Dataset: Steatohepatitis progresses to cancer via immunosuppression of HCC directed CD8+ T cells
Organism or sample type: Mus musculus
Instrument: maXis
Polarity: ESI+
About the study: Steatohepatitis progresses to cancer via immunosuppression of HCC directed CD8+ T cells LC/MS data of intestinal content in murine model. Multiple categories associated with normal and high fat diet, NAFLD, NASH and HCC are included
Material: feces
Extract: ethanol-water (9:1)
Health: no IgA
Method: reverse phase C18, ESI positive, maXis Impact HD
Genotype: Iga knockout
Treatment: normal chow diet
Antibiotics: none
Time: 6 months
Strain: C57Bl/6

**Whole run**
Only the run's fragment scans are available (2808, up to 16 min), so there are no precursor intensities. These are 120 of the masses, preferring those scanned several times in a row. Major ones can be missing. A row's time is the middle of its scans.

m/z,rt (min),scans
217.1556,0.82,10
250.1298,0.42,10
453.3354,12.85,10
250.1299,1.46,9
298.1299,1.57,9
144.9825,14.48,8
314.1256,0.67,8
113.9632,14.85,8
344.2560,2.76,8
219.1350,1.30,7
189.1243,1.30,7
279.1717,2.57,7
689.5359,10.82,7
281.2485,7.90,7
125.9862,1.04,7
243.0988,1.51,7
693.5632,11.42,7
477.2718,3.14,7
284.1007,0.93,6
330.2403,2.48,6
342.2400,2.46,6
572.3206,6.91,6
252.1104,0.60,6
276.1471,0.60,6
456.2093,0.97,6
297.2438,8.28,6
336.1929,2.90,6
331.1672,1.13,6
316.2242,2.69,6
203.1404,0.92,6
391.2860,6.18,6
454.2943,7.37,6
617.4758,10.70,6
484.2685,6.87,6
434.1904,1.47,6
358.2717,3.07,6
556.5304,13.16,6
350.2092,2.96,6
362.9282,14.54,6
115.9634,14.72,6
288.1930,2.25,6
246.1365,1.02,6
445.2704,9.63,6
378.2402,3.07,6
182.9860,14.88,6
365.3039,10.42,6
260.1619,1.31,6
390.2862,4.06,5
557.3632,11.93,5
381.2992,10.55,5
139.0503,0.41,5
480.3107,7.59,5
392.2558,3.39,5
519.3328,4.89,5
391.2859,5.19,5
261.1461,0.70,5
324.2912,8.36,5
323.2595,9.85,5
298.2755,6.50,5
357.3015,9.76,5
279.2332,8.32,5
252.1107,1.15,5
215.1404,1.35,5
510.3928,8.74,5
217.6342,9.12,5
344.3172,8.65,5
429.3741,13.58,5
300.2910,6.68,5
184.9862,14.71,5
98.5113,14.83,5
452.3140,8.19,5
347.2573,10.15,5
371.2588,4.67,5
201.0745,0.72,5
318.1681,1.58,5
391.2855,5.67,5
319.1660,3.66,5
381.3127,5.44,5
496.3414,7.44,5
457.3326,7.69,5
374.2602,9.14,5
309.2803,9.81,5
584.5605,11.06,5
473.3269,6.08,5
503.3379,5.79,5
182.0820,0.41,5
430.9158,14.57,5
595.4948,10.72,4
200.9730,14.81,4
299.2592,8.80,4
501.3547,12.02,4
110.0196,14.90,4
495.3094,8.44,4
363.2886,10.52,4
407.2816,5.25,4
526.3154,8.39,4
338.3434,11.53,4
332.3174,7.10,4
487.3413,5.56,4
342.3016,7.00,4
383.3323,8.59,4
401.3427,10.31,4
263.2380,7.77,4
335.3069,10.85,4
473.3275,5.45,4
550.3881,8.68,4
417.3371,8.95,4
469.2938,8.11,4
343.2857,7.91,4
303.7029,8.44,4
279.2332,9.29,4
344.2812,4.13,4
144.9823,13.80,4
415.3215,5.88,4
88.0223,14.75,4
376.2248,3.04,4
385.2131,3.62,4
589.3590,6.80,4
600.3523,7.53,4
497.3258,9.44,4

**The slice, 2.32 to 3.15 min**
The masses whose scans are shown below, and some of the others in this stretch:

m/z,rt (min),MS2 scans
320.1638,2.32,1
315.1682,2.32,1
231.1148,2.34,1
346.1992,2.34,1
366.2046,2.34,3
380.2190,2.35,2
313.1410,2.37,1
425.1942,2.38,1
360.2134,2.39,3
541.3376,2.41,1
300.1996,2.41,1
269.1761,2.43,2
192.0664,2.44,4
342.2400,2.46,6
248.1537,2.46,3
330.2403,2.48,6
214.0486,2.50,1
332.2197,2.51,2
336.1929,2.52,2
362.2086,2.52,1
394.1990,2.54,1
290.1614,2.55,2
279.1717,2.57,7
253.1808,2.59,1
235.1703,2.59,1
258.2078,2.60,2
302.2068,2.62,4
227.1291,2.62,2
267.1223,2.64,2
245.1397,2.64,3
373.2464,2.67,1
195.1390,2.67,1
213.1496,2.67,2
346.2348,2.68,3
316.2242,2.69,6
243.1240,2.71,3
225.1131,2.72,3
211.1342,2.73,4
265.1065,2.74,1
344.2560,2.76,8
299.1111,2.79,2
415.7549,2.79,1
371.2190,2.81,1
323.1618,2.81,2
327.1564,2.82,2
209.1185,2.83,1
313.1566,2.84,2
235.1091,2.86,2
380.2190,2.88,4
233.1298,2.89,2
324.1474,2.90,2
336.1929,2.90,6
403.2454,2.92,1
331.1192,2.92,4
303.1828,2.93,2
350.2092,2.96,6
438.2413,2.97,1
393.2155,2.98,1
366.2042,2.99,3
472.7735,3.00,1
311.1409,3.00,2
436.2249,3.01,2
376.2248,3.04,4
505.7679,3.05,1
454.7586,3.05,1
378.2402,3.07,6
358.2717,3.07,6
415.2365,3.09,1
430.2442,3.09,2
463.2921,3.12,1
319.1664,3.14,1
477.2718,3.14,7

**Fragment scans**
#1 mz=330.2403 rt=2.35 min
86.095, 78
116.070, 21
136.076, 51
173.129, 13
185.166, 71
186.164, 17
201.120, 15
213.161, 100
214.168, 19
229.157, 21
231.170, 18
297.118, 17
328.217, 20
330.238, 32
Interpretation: Likely formula C16H31N3O4 ([M+H]+, ion C16H32N3O4+).
Fragment ions:
  136.076 C8H10NO+
  173.129 C8H17N2O2+
  185.166 C10H21N2O+
  213.161 C11H21N2O2+
  229.157 C14H19N3+•
  231.170 C11H23N2O3+
  330.238 C16H32N3O4+ precursor
Ranked candidates for C16H31N3O4 [M+H]+:
  Ile-Val-Val, CCC(C)C(N)C(=O)NC(C(=O)NC(C(=O)O)C(C)C)C(C)C (8%)
  Leu-Val-Val, CC(C)CC(N)C(=O)NC(C(=O)NC(C(=O)O)C(C)C)C(C)C (6%)
  something else (86%)

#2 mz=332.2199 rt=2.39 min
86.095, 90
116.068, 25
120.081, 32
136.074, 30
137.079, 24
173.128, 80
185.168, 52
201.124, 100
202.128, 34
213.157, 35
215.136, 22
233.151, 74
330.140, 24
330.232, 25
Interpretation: Likely formula C15H29N3O5 ([M+H]+, ion C15H30N3O5+).

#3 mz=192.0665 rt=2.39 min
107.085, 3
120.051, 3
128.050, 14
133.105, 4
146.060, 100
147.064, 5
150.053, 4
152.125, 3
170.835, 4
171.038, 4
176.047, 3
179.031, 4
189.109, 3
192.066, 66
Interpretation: Likely (2-oxo-2,3-dihydro-1H-indol-3-yl)acetic acid, O=C(O)CC1C(O)=Nc2ccccc21 (C10H9NO3, [M+H]+). Likely class: Indoles and derivatives. This scan alone may not settle the call.
Fragment ions:
  128.050 C9H6N+
  146.060 C9H8NO+
  192.066 C10H10NO3+ precursor
Ranked candidates for C10H9NO3 [M+H]+:
  (2-oxo-2,3-dihydro-1H-indol-3-yl)acetic acid, O=C(O)CC1C(O)=Nc2ccccc21 (73%)
  4-hydroxy-1,2-dihydroquinoline-2-carboxylic acid, O=C(O)C1C=C(O)c2ccccc2N1 (3%)
  something else (24%)

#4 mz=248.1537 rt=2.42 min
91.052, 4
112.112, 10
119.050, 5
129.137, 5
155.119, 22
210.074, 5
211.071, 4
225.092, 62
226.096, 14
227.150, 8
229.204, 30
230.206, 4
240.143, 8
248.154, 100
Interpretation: Fragments with one fitting formula: 155.119 C8H15N2O+, 112.112 C7H14N+. Formula: undetermined. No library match.

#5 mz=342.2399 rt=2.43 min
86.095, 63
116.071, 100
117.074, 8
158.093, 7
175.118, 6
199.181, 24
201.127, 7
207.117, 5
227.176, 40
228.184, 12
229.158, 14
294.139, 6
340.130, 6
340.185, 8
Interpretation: Likely formula C17H31N3O4 ([M+H]+, ion C17H32N3O4+).
Fragment ions:
  116.071 C5H10NO2+
  158.093 C6H12N3O2+
  199.181 C11H23N2O+
  227.176 C12H23N2O2+
  229.158 C14H19N3+•
Ranked candidates for C17H31N3O4 [M+H]+:
  Ile-Ile-Pro, CCC(C)C(N)C(=O)NC(C(=O)N1CCCC1C(=O)O)C(C)CC (18%)
  Leu-Ile-Pro, CCC(C)C(NC(=O)C(N)CC(C)C)C(=O)N1CCCC1C(=O)O (17%)
  Ile-Leu-Pro, CCC(C)C(N)C(=O)NC(CC(C)C)C(=O)N1CCCC1C(=O)O (16%)
  Leu-Leu-Pro, CC(C)CC(N)C(=O)NC(CC(C)C)C(=O)N1CCCC1C(=O)O (14%)
  something else (35%)

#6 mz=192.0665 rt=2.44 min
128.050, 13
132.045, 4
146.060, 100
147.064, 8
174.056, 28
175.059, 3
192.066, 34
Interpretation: Likely (2-oxo-2,3-dihydro-1H-indol-3-yl)acetic acid, O=C(O)CC1C(O)=Nc2ccccc21 (C10H9NO3, [M+H]+). Likely class: Indoles and derivatives.
Fragment ions:
  128.050 C9H6N+
  146.060 C9H8NO+
  174.056 C10H8NO2+
  192.066 C10H10NO3+ precursor
Ranked candidates for C10H9NO3 [M+H]+:
  (2-oxo-2,3-dihydro-1H-indol-3-yl)acetic acid, O=C(O)CC1C(O)=Nc2ccccc21 (78%)
  4-hydroxy-1,2-dihydroquinoline-2-carboxylic acid, O=C(O)C1C=C(O)c2ccccc2N1 (3%)
  something else (19%)

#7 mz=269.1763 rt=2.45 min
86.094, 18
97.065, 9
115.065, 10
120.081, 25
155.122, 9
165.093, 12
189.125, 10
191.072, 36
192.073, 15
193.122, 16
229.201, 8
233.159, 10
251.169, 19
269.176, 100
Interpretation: Fragments with one fitting formula: 120.081 C8H10N+, 97.065 C6H9O+. Formula: undetermined. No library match.

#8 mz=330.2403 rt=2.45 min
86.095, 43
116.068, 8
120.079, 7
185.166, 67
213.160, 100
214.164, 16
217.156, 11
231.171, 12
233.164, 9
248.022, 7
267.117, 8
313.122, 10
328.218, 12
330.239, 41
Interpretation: Likely formula C16H31N3O4 ([M+H]+, ion C16H32N3O4+). This scan alone may not settle the call.
Fragment ions:
  185.166 C10H21N2O+
  213.160 C11H21N2O2+
  217.156 C10H21N2O3+
  231.171 C11H23N2O3+
  330.239 C16H32N3O4+ precursor
Ranked candidates for C16H31N3O4 [M+H]+:
  Ile-Val-Val, CCC(C)C(N)C(=O)NC(C(=O)NC(C(=O)O)C(C)C)C(C)C (22%)
  Leu-Val-Val, CC(C)CC(N)C(=O)NC(C(=O)NC(C(=O)O)C(C)C)C(C)C (9%)
  Val-Ile-Val, CCC(C)C(NC(=O)C(N)C(C)C)C(=O)NC(C(=O)O)C(C)C (6%)
  Val-Leu-Val, CC(C)CC(NC(=O)C(N)C(C)C)C(=O)NC(C(=O)O)C(C)C (4%)
  something else (59%)

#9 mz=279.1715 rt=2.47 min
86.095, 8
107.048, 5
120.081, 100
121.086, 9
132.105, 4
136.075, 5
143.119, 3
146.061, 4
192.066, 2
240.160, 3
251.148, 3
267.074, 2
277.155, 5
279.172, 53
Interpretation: [M+H]+ of C15H22N2O3; a weak lead is H-Phe-Leu-OH, CC(C)CC(NC(=O)C(N)Cc1ccccc1)C(=O)O or something close to it. Likely class: Carboxylic acids and derivatives.
Fragment ions:
  107.048 C7H7O+
  120.081 C8H10N+
  136.075 C8H10NO+
  279.172 C15H23N2O3+ precursor

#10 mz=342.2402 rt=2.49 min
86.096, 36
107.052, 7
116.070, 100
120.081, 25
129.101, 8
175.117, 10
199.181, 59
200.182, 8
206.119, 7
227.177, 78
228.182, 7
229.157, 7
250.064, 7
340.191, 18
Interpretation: Likely formula C17H31N3O4 ([M+H]+, ion C17H32N3O4+).
Fragment ions:
  86.096 C5H12N+
  116.070 C5H10NO2+
  120.081 C8H10N+
  199.181 C11H23N2O+
  227.177 C12H23N2O2+
Ranked candidates for C17H31N3O4 [M+H]+:
  Ile-Ile-Pro, CCC(C)C(N)C(=O)NC(C(=O)N1CCCC1C(=O)O)C(C)CC (19%)
  Ile-Leu-Pro, CCC(C)C(N)C(=O)NC(CC(C)C)C(=O)N1CCCC1C(=O)O (16%)
  Leu-Ile-Pro, CCC(C)C(NC(=O)C(N)CC(C)C)C(=O)N1CCCC1C(=O)O (15%)
  Leu-Leu-Pro, CC(C)CC(N)C(=O)NC(CC(C)C)C(=O)N1CCCC1C(=O)O (14%)
  something else (36%)

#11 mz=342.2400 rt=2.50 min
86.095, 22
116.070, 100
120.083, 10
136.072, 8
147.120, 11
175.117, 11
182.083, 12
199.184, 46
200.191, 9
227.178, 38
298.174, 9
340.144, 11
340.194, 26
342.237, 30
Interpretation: Ion formula C17H32N3O4+; adduct and structure open. This scan alone may not settle the call.

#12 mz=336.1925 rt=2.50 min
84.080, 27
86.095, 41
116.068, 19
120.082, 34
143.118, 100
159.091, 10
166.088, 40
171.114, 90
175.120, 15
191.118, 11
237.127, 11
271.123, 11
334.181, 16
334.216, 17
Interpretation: Tentative composition C17H26N3O4+. This scan alone may not settle the call.

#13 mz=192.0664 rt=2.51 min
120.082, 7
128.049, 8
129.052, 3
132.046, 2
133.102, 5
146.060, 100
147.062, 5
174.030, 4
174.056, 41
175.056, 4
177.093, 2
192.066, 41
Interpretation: Likely formula C10H9NO3 ([M+H]+, ion C10H10NO3+). This scan alone may not settle the call.
Fragment ions:
  128.049 C9H6N+
  146.060 C9H8NO+
  174.056 C10H8NO2+
  192.066 C10H10NO3+ precursor
Ranked candidates for C10H9NO3 [M+H]+:
  (2-oxo-2,3-dihydro-1H-indol-3-yl)acetic acid, O=C(O)CC1C(O)=Nc2ccccc21 (35%)
  something else (65%)

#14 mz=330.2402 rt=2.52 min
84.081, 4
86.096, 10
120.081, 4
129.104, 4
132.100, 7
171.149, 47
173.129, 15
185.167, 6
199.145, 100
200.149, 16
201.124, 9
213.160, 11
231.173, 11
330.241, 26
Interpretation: Likely formula C16H31N3O4 ([M+H]+, ion C16H32N3O4+).
Fragment ions:
  86.096 C5H12N+
  120.081 C8H10N+
  171.149 C9H19N2O+
  173.129 C8H17N2O2+
  199.145 C10H19N2O2+
  201.124 C9H17N2O3+
  213.160 C11H21N2O2+
  231.173 C14H21N3+•
  330.241 C16H32N3O4+ precursor
Ranked candidates for C16H31N3O4 [M+H]+:
  Val-Val-Ile, CCC(C)C(NC(=O)C(NC(=O)C(N)C(C)C)C(C)C)C(=O)O (16%)
  Val-Val-Leu, CC(C)CC(NC(=O)C(NC(=O)C(N)C(C)C)C(C)C)C(=O)O (12%)
  something else (72%)

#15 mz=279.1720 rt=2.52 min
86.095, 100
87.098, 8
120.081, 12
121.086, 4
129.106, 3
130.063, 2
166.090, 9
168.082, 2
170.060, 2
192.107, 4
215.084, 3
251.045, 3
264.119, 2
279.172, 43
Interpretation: Ion formula C15H23N2O3+; adduct and structure open. This scan alone may not settle the call.

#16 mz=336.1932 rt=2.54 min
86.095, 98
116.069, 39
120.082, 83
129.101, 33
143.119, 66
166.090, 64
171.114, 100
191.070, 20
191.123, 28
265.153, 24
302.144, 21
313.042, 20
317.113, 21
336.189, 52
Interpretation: Fragments with one fitting formula: 143.119 C7H15N2O+. Formula: undetermined. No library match.

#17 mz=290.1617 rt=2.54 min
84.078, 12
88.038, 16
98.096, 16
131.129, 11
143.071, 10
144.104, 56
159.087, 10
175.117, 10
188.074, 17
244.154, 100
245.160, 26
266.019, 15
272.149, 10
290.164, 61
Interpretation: Neutral losses: C6H10O4 to 144.104. Fragments with one fitting formula: 143.071 C7H11O3+, 131.129 C5H15N4+, 98.096 C6H12N+. Formula: undetermined. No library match.

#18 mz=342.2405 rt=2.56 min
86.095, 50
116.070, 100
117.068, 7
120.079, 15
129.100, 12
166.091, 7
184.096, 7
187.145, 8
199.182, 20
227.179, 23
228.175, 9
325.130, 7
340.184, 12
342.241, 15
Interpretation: Ion formula C17H32N3O4+; adduct and structure open. This scan alone may not settle the call.

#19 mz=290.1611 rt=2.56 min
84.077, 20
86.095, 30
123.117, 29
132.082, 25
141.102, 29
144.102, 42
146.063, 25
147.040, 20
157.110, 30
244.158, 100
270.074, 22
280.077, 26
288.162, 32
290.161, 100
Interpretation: Neutral losses: C6H10O4 to 144.102. Fragments with one fitting formula: 144.102 C7H14NO2+, 123.117 C9H15+. Formula: undetermined. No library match.

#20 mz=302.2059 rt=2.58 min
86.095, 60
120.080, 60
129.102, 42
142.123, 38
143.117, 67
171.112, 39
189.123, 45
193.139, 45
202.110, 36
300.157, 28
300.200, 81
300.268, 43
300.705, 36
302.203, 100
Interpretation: Fragments with one fitting formula: 142.123 C8H16NO+. Formula: undetermined. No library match.

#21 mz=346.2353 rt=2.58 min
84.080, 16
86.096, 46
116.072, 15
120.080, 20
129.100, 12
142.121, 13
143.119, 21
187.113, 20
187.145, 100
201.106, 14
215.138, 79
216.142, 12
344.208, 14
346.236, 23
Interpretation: Likely formula C16H31N3O5 ([M+H]+, ion C16H32N3O5+). This scan alone may not settle the call.
Fragment ions:
  84.080 C5H10N+
  86.096 C5H12N+
  116.072 C5H10NO2+
  120.080 C8H10N+
  143.119 C7H15N2O+
  187.113 C13H15O+
  187.145 C9H19N2O2+
  346.236 C16H32N3O5+ precursor

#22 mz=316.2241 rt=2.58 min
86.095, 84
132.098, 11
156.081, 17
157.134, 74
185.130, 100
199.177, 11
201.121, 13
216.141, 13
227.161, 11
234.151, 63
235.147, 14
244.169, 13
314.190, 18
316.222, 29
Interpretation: Tentative composition C15H30N3O4+. This scan alone may not settle the call.

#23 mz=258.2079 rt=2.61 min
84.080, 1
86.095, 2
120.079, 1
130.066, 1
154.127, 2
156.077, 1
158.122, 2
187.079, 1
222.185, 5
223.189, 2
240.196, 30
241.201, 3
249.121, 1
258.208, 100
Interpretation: Likely formula C14H27NO3 ([M+H]+, ion C14H28NO3+).
Fragment ions:
  222.185 C14H24NO+
  240.196 C14H26NO2+
  258.208 C14H28NO3+ precursor

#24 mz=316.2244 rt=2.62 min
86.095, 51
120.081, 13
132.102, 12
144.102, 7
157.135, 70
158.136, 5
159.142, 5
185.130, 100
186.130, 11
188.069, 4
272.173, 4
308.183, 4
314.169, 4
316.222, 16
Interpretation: Tentative composition C15H30N3O4+. This scan alone may not settle the call.

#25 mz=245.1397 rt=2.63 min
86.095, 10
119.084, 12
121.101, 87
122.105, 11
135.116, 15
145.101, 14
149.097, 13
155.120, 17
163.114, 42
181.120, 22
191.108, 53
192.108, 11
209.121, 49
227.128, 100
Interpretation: Neutral losses: H2O to 227.128, 3 H2O to 191.108. Fragments with one fitting formula: 121.101 C9H13+. Formula: undetermined. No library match.

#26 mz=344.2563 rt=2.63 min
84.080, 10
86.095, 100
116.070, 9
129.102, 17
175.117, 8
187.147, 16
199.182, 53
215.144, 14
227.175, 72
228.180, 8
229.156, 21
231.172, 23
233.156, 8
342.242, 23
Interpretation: Tentative composition C17H34N3O4+. This scan alone may not settle the call.

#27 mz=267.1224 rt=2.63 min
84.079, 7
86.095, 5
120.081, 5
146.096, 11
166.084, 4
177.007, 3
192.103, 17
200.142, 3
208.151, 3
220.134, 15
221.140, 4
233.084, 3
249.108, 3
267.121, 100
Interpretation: Fragments with one fitting formula: 146.096 C10H12N+, 120.081 C8H10N+. Formula: undetermined. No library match.

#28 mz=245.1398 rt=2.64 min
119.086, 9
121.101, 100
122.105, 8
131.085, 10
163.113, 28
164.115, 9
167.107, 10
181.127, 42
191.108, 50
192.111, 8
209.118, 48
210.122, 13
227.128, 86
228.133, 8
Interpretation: Tentative composition C12H21O5+. This scan alone may not settle the call.
Fragment ions:
  119.086 C9H11+
  121.101 C9H13+
  131.085 C10H11+
  167.107 C10H15O2+
  209.118 C12H17O3+
  227.128 C12H19O4+

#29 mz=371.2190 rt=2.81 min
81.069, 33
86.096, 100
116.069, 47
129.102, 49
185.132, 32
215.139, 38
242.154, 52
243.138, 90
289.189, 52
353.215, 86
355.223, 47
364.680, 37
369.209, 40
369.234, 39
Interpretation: Fragments with one fitting formula: 129.102 C6H13N2O+, 86.096 C5H12N+. Formula: undetermined. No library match.

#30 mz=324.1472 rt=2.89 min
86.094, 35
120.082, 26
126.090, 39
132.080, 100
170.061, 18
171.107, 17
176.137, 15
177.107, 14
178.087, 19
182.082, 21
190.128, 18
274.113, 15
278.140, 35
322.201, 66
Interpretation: Neutral losses: CH2O2 to 278.140. Fragments with one fitting formula: 132.080 C9H10N+. Formula: undetermined. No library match.

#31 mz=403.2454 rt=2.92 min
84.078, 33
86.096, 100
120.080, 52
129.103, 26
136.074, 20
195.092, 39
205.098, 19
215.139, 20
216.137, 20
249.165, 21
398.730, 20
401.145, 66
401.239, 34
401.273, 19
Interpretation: Fragments with one fitting formula: 129.103 C6H13N2O+, 120.080 C8H10N+, 86.096 C5H12N+. Formula: undetermined. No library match.

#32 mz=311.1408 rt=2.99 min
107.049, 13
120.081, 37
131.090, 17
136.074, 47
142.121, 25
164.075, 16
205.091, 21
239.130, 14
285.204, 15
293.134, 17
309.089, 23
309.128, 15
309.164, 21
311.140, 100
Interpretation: Ion formula C18H19N2O3+; adduct and structure open. This scan alone may not settle the call.

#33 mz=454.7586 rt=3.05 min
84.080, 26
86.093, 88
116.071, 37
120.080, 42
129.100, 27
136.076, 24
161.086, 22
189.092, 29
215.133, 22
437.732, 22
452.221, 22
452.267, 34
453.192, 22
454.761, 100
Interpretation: Neutral losses: NH3 to 437.732. Fragments with one fitting formula: 116.071 C5H10NO2+, 84.080 C5H10N+. Formula: undetermined. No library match.

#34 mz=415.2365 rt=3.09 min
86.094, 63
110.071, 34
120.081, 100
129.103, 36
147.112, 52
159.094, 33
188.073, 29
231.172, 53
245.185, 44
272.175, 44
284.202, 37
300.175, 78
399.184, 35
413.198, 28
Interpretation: Fragments with one fitting formula: 129.103 C6H13N2O+, 120.081 C8H10N+, 110.071 C5H8N3+. Formula: undetermined. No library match.

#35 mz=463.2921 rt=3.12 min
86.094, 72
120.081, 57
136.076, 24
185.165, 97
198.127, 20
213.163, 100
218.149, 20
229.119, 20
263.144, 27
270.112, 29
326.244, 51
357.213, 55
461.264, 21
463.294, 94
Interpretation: Fragments with one fitting formula: 136.076 C8H10NO+, 120.081 C8H10N+. Formula: undetermined. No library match.

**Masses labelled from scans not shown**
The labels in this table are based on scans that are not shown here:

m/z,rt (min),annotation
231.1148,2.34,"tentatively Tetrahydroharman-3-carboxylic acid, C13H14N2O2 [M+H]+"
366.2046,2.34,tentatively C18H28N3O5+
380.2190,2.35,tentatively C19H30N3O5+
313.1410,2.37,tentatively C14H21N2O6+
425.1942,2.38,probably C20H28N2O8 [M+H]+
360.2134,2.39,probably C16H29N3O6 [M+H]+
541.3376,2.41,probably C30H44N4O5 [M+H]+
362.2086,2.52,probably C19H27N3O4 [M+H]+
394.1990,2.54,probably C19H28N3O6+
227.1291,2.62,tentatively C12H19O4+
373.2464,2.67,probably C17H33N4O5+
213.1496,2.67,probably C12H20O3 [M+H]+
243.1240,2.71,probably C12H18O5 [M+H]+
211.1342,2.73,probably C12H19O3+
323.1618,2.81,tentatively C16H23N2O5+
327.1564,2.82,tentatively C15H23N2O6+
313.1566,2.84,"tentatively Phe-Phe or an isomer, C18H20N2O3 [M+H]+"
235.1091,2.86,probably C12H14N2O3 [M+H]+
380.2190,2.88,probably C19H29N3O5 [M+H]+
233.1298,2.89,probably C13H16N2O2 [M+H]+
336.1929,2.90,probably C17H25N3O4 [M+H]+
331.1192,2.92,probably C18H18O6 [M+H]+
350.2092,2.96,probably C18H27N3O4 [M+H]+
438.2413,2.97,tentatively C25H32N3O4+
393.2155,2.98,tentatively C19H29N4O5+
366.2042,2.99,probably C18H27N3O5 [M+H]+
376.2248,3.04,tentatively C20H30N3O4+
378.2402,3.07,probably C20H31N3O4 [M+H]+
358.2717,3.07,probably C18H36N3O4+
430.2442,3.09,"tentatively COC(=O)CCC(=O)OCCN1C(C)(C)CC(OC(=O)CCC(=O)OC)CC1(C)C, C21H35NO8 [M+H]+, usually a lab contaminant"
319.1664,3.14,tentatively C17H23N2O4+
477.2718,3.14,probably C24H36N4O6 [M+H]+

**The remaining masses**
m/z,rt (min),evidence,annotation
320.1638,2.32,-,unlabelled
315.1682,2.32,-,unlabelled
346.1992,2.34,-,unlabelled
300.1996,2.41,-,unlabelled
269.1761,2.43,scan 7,unlabelled
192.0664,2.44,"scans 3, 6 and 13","likely (2-oxo-2,3-dihydro-1H-indol-3-yl)acetic acid, C10H9NO3 [M+H]+"
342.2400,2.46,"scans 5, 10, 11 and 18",probably C17H31N3O4 [M+H]+
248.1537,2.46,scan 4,unlabelled
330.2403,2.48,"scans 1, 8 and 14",probably C16H31N3O4 [M+H]+
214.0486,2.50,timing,"probably [M+Na]+ of the molecule that gives 192.0664 (likely (2-oxo-2,3-dihydro-1H-indol-3-yl)acetic acid)"
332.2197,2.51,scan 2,probably C15H29N3O5 [M+H]+
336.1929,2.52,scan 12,tentatively C17H26N3O4+
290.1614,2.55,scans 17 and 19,unlabelled
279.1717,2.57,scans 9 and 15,"tentatively H-Phe-Leu-OH or an isomer, C15H22N2O3 [M+H]+"
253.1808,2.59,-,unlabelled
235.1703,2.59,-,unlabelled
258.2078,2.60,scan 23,probably C14H27NO3 [M+H]+
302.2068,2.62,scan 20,unlabelled
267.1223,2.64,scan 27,unlabelled
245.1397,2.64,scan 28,tentatively C12H21O5+
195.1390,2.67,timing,probably [M+H-H2O]+ of the molecule that gives 213.1496 (C12H20O3)
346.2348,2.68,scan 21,probably C16H31N3O5 [M+H]+
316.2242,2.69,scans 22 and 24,tentatively C15H30N3O4+
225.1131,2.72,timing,probably [M+H-H2O]+ of the molecule that gives 243.1240 (C12H18O5)
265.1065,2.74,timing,probably [M+Na]+ of the molecule that gives 243.1240 (C12H18O5)
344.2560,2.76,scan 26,tentatively C17H34N3O4+
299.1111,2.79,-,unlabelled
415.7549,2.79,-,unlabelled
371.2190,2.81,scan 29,unlabelled
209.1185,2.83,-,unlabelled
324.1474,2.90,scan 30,unlabelled
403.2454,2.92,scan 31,unlabelled
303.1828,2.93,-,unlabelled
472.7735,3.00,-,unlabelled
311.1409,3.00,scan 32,probably C18H19N2O3+
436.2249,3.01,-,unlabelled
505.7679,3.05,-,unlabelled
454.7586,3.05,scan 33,unlabelled
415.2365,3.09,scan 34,unlabelled
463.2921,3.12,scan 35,unlabelled

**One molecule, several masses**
- At 2.44 min, 2 masses probably come from one molecule, likely (2-oxo-2,3-dihydro-1H-indol-3-yl)acetic acid (C10H9NO3): 192.0664 [M+H]+ and 214.0486 [M+Na]+.
- At 2.67 min, 2 masses probably come from one molecule, C12H20O3: 213.1496 [M+H]+ and 195.1390 [M+H-H2O]+.
- At 2.71 min, 3 masses probably come from one molecule, C12H18O5: 243.1240 [M+H]+, 265.1065 [M+Na]+ and 225.1131 [M+H-H2O]+.